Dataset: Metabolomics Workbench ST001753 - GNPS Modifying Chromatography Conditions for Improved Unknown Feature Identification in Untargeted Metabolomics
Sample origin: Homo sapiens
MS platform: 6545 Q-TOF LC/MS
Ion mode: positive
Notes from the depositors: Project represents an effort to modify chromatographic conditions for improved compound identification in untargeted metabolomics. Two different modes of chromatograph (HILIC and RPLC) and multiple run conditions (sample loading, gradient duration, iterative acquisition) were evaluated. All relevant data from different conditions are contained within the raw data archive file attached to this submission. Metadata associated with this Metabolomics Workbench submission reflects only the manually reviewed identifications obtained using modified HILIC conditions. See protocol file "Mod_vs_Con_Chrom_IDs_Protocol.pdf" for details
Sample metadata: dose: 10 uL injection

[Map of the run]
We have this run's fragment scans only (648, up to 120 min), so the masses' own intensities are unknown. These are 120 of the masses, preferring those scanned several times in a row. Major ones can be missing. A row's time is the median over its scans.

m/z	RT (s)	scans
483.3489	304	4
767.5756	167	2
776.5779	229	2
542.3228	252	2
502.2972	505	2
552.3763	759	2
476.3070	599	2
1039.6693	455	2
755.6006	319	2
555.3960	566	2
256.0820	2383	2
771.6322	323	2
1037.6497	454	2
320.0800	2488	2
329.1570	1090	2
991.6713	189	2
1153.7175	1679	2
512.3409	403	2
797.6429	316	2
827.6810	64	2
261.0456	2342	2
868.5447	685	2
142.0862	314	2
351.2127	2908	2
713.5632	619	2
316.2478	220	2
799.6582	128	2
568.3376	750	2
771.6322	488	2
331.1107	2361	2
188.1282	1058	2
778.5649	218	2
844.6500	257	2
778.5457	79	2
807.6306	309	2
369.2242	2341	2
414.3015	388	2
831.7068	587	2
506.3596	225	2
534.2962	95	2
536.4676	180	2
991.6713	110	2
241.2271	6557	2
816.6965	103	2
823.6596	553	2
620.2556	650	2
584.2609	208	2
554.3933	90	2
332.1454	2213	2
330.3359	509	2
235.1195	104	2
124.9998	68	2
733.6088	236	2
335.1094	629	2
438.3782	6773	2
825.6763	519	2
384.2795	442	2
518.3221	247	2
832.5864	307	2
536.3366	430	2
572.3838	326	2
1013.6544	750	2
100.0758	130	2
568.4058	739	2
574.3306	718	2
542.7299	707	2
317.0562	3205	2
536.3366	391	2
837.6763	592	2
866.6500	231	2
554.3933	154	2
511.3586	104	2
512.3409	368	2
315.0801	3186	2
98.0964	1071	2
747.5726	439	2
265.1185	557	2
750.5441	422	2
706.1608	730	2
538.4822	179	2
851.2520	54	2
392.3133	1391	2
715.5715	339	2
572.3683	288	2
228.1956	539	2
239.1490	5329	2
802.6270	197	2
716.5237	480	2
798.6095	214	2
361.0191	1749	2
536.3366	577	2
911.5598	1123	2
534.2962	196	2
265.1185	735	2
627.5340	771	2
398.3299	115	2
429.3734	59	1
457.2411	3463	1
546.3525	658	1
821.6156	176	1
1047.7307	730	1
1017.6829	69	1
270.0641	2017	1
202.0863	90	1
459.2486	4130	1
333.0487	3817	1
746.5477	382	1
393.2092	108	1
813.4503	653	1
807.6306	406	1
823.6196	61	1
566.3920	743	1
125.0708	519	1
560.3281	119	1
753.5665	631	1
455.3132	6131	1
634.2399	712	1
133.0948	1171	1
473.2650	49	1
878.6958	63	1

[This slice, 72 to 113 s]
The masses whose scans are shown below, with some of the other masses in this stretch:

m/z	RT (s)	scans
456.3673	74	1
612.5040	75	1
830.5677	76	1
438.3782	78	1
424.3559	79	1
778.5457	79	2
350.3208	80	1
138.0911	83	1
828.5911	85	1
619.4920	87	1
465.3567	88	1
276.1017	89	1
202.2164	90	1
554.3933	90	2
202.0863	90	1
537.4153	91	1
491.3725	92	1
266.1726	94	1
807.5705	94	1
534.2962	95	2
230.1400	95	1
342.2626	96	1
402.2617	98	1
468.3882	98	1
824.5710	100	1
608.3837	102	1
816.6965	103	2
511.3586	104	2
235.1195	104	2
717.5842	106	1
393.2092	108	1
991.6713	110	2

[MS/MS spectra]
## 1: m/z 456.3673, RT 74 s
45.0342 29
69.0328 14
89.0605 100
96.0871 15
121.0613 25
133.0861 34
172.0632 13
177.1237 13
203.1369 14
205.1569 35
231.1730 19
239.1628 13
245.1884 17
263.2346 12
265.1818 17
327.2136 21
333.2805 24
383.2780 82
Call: Best ion formula, uncertain: C26H50NO5+. Estimated probability 0.57.
Peaks:
45.0342 C2H5O+
69.0328 C4H5O+
205.1569 C14H21O+
231.1730 C16H23O+
239.1628 C14H23O3+
245.1884 C17H25O+
263.2346 C18H31O+
383.2780 C22H39O5+ loss of C4H11N

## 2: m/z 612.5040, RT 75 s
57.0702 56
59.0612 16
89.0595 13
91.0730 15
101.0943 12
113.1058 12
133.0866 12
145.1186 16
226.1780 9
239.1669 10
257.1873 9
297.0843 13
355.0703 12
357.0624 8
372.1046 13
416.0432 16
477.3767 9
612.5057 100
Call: Best ion formula, uncertain: C32H70NO9+.

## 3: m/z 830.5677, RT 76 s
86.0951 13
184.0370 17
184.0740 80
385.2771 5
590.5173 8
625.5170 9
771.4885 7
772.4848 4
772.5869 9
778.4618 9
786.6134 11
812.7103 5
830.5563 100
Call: Best ion formula, uncertain: C48H81NO8P+. Estimated probability 0.81. Likely class: Glycerophospholipids.
Peaks:
184.0370 C4H11NO5P+
772.4848 C44H71NO8P+ loss of C4H10

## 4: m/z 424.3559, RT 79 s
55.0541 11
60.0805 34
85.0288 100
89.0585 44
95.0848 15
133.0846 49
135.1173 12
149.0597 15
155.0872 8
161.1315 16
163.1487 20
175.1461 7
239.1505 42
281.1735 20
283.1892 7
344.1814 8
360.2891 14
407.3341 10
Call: Small ions: 163.1487 C12H19+, 135.1173 C10H15+, 89.0585 C4H9O2+, 85.0288 C4H5O2+, 60.0805 C3H10N+, 55.0541 C4H7+. Commonly read as 89.0585 (polyethylene glycol unit), 85.0288 (the acylcarnitine marker), though other structures fit.

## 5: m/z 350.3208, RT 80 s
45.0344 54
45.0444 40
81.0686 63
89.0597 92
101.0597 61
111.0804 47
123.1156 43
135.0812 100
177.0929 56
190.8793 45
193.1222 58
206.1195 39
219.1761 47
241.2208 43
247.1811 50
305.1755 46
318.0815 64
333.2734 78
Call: Small ions: 135.0812 C9H11O+, 89.0597 C4H9O2+, 45.0344 C2H5O+. Commonly read as 89.0597 (polyethylene glycol unit), though other structures fit.

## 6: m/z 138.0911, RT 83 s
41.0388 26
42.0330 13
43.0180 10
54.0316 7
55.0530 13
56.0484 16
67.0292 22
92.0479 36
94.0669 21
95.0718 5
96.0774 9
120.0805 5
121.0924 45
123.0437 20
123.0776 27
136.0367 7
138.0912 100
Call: Likely formula C8H11NO ([M+H]+, ion C8H12NO+). Much of the strong signal is not assigned to this ion.

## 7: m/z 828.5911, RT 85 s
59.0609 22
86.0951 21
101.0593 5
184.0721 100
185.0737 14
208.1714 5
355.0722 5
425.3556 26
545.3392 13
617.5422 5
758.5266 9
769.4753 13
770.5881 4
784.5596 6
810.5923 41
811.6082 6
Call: Small ions: 86.0951 C5H12N+, 59.0609 C2H7N2+.

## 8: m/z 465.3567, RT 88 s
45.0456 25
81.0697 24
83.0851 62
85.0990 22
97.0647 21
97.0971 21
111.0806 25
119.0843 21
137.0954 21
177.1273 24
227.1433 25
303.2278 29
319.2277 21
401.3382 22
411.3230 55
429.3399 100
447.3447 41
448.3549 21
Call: Likely formula C28H48O5 ([M+H]+, ion C28H49O5+). Estimated probability 0.84.
Peaks:
81.0697 C6H9+
83.0851 C6H11+
97.0647 C6H9O+
111.0806 C7H11O+
119.0843 C9H11+
137.0954 C9H13O+
177.1273 C12H17O+
227.1433 C16H19O+
319.2277 C20H31O3+
401.3382 C27H45O2+ loss of CH2O2 + H2O
411.3230 C28H43O2+ loss of 3 H2O
447.3447 C28H47O4+ loss of H2O
448.3549 C28H48O4+•
Structure candidates for C28H48O5 [M+H]+, most likely first:
Castasterone, CC(C)C(C)C(O)C(O)C(C)C1CCC2C3CC(=O)C4CC(O)C(O)CC4(C)C3CCC12C 0.21
7-oxotyphasterol, CC(C)C(C)C(O)C(O)C(C)C1CCC2C3COC(=O)C4CC(O)CCC4(C)C3CCC12C 0.03
other 0.76

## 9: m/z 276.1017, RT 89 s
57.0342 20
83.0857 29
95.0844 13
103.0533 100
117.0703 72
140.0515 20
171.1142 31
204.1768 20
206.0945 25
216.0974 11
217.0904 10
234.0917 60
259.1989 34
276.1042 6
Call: Ion formula C18H14NO2+; adduct and structure open. Estimated probability 0.95.
Peaks:
57.0342 C3H5O+
103.0533 C8H7+
117.0703 C9H9+
234.0917 C16H12NO+ loss of C2H2O
276.1042 precursor

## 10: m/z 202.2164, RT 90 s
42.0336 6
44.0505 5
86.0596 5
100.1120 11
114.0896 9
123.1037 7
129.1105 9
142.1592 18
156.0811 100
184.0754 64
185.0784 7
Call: Small ions: 142.1592 C9H20N+, 100.1120 C6H14N+.

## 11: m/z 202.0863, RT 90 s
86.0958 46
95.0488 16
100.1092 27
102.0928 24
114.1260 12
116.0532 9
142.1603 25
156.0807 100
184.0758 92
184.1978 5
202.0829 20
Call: Losses from the precursor: CH2O2 to 156.0807. Formula candidates: C12H12NO2+ 0.96. If right, neutral C12H11NO2, [M+H]+. If C12H12NO2+: peaks explained: 156.0807 C11H10N+, 95.0488 C6H7O+.

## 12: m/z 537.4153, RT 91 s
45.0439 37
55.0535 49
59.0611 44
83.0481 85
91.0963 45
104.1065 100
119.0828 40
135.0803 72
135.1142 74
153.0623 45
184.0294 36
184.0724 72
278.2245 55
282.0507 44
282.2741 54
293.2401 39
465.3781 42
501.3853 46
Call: Small ions: 104.1065 C5H14NO+, 59.0611 C2H7N2+, 55.0535 C4H7+. Commonly read as 104.1065 (choline), though other structures fit.

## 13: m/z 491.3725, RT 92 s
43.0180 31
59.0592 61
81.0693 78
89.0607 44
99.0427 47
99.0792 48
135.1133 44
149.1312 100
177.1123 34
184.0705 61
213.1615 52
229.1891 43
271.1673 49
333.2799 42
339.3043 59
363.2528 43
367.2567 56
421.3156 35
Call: Small ions: 89.0607 C4H9O2+, 81.0693 C6H9+, 59.0592 C2H7N2+, 43.0180 C2H3O+. Commonly read as 89.0607 (polyethylene glycol unit), though other structures fit. Formula candidates: C26H47N6O3+ 0.13.

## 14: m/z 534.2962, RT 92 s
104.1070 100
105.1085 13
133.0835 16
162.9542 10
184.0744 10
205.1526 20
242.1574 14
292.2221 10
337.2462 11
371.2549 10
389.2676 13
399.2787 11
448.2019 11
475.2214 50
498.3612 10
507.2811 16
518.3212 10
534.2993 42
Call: Probably LPC 16:0, C24H50NO7P, as [M+K]+. Estimated probability 0.89.
Peaks:
104.1070 C5H14NO+
475.2214 C21H41KO7P+ loss of C3H9N
507.2811 C23H49KO7P+ loss of HCN
534.2993 precursor

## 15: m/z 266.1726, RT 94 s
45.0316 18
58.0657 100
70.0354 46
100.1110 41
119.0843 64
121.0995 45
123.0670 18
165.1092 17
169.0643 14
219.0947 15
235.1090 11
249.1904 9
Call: Small ions: 100.1110 C6H14N+, 58.0657 C3H8N+.

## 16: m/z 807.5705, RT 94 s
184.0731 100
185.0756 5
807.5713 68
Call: Best ion formula, uncertain: C46H81NO8P+. The selected precursor is its M+1 isotope peak. Estimated probability 0.53.

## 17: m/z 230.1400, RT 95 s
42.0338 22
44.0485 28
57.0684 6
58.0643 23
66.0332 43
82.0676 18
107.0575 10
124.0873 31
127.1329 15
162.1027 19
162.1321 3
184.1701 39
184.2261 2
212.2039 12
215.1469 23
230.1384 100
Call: Ion formula C12H16N5+; adduct and structure open. Estimated probability 0.92. Likely class: Diazines. A better scan would help confirm this.
Peaks:
42.0338 C2H4N+
44.0485 C2H6N+
58.0643 C3H8N+
66.0332 C4H4N+
124.0873 C6H10N3+
162.1027 C9H12N3+ loss of C3H4N2
230.1384 precursor

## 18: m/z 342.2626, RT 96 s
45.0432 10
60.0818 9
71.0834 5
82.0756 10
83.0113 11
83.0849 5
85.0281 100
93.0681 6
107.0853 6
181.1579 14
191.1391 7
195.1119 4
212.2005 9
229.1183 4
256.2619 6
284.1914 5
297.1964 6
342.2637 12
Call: Ion formula C19H36NO4+; adduct and structure open. Estimated probability 0.98. Likely class: Fatty Acyls.
Peaks:
60.0818 C3H10N+
83.0849 C6H11+
85.0281 C4H5O2+
107.0853 C8H11+
181.1579 C12H21O+
212.2005 C13H26NO+
256.2619 C16H34NO+ loss of C3H2O3
342.2637 precursor

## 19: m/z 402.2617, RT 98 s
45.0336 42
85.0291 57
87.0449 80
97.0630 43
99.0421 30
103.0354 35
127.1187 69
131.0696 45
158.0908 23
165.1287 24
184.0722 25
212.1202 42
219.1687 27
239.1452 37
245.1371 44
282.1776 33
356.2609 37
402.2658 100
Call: Small ions: 87.0449 C4H7O2+, 85.0291 C4H5O2+, 45.0336 C2H5O+.

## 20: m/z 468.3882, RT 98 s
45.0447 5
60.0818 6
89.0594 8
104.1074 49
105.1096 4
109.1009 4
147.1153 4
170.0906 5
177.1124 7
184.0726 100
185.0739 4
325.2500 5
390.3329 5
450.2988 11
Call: Small ions: 104.1074 C5H14NO+, 89.0594 C4H9O2+, 60.0818 C3H10N+. Commonly read as 104.1074 (choline), though other structures fit.

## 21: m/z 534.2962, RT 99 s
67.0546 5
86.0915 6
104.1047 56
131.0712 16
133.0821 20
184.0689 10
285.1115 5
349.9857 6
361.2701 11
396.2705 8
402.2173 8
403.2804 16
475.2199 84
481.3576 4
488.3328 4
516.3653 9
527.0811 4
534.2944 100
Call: Probably LPC 16:0, C24H50NO7P, as [M+K]+.

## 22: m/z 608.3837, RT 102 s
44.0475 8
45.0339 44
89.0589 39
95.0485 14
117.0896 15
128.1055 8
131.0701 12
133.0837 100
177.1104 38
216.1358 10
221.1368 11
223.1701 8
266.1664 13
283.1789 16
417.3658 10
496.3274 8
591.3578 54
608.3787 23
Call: Best ion formula, uncertain: C26H58NO14+. Estimated probability 0.82.
Peaks:
45.0339 C2H5O+
89.0589 C4H9O2+
95.0485 C6H7O+
117.0896 C6H13O2+
131.0701 C6H11O3+
221.1368 C10H21O5+
223.1701 C14H23O2+
266.1664 C19H22O+•
283.1789 C15H25NO4+•
591.3578 C26H55O14+ loss of NH3
608.3787 precursor

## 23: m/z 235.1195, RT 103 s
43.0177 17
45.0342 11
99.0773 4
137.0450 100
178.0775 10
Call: Formula candidates: C11H15N4O2+ 0.74. If C11H15N4O2+: fragment formulas: 137.0450 C5H5N4O+, 45.0342 C2H5O+, 43.0177 C2H3O+.

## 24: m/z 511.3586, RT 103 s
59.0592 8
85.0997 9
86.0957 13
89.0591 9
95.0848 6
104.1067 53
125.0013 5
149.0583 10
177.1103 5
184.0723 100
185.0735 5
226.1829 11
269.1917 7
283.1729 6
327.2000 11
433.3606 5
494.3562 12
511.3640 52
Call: Small ions: 104.1067 C5H14NO+, 89.0591 C4H9O2+, 86.0957 C5H12N+, 59.0592 C2H7N2+. Commonly read as 104.1067 (choline), though other structures fit.

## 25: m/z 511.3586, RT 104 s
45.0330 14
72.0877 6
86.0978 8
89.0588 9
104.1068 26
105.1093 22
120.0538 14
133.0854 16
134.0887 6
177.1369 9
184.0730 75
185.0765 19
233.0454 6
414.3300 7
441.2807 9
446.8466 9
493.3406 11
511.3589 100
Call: Small ions: 104.1068 C5H14NO+, 89.0588 C4H9O2+, 45.0330 C2H5O+. Commonly read as 104.1068 (choline), though other structures fit.

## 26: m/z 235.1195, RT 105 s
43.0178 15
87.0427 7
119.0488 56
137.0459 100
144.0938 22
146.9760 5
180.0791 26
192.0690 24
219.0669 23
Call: Small ions: 87.0427 C4H7O2+, 43.0178 C2H3O+. Formula candidates: C11H15N4O2+ 0.10.

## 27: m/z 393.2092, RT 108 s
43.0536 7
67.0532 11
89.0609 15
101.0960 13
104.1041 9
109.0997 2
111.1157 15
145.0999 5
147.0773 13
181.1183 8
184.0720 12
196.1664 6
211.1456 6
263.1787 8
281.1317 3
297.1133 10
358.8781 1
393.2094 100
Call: Small ions: 111.1157 C8H15+, 43.0536 C3H7+.

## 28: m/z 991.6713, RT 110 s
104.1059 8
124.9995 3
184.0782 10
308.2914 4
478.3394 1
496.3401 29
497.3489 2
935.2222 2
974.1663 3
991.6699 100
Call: Ion formula C48H101N2O14P2+; adduct and structure open. Estimated probability 0.98. Likely class: Glycerophospholipids.
Peaks:
104.1059 C5H14NO+
124.9995 C2H6O4P+
991.6699 precursor

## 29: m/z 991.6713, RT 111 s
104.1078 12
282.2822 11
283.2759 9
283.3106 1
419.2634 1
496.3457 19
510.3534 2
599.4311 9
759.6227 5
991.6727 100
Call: Ion formula C48H101N2O14P2+; adduct and structure open. A better scan would help confirm this. Estimated probability 0.96.
Peaks:
104.1078 C5H14NO+
283.2759 C17H35N2O+
283.3106 C18H39N2+
991.6727 precursor

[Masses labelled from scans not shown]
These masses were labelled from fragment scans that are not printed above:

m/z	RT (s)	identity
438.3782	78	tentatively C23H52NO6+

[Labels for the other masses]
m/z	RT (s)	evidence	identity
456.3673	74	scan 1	tentatively C26H50NO5+
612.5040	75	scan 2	tentatively C32H70NO9+
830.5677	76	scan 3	tentatively C48H81NO8P+
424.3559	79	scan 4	unknown
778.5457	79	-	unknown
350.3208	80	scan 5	unknown
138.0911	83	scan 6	probably C8H11NO [M+H]+ (the spectrum may be mixed)
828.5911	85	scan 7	unknown
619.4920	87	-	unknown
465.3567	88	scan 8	probably C28H48O5 [M+H]+
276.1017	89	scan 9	C18H14NO2+
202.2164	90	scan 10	unknown
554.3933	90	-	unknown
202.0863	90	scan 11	unknown
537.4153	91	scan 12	unknown
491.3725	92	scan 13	unknown
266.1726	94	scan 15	unknown
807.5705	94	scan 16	perhaps an isotope peak of C46H81NO8P+
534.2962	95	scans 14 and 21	likely LPC 16:0, C24H50NO7P [M+K]+
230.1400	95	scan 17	probably C12H16N5+
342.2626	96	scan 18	C19H36NO4+
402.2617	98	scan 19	unknown
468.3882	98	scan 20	unknown
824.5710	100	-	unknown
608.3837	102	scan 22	tentatively C26H58NO14+
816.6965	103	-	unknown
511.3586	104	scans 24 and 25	unknown
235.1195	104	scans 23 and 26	unknown
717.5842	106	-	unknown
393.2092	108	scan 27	unknown
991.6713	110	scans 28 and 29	C48H101N2O14P2+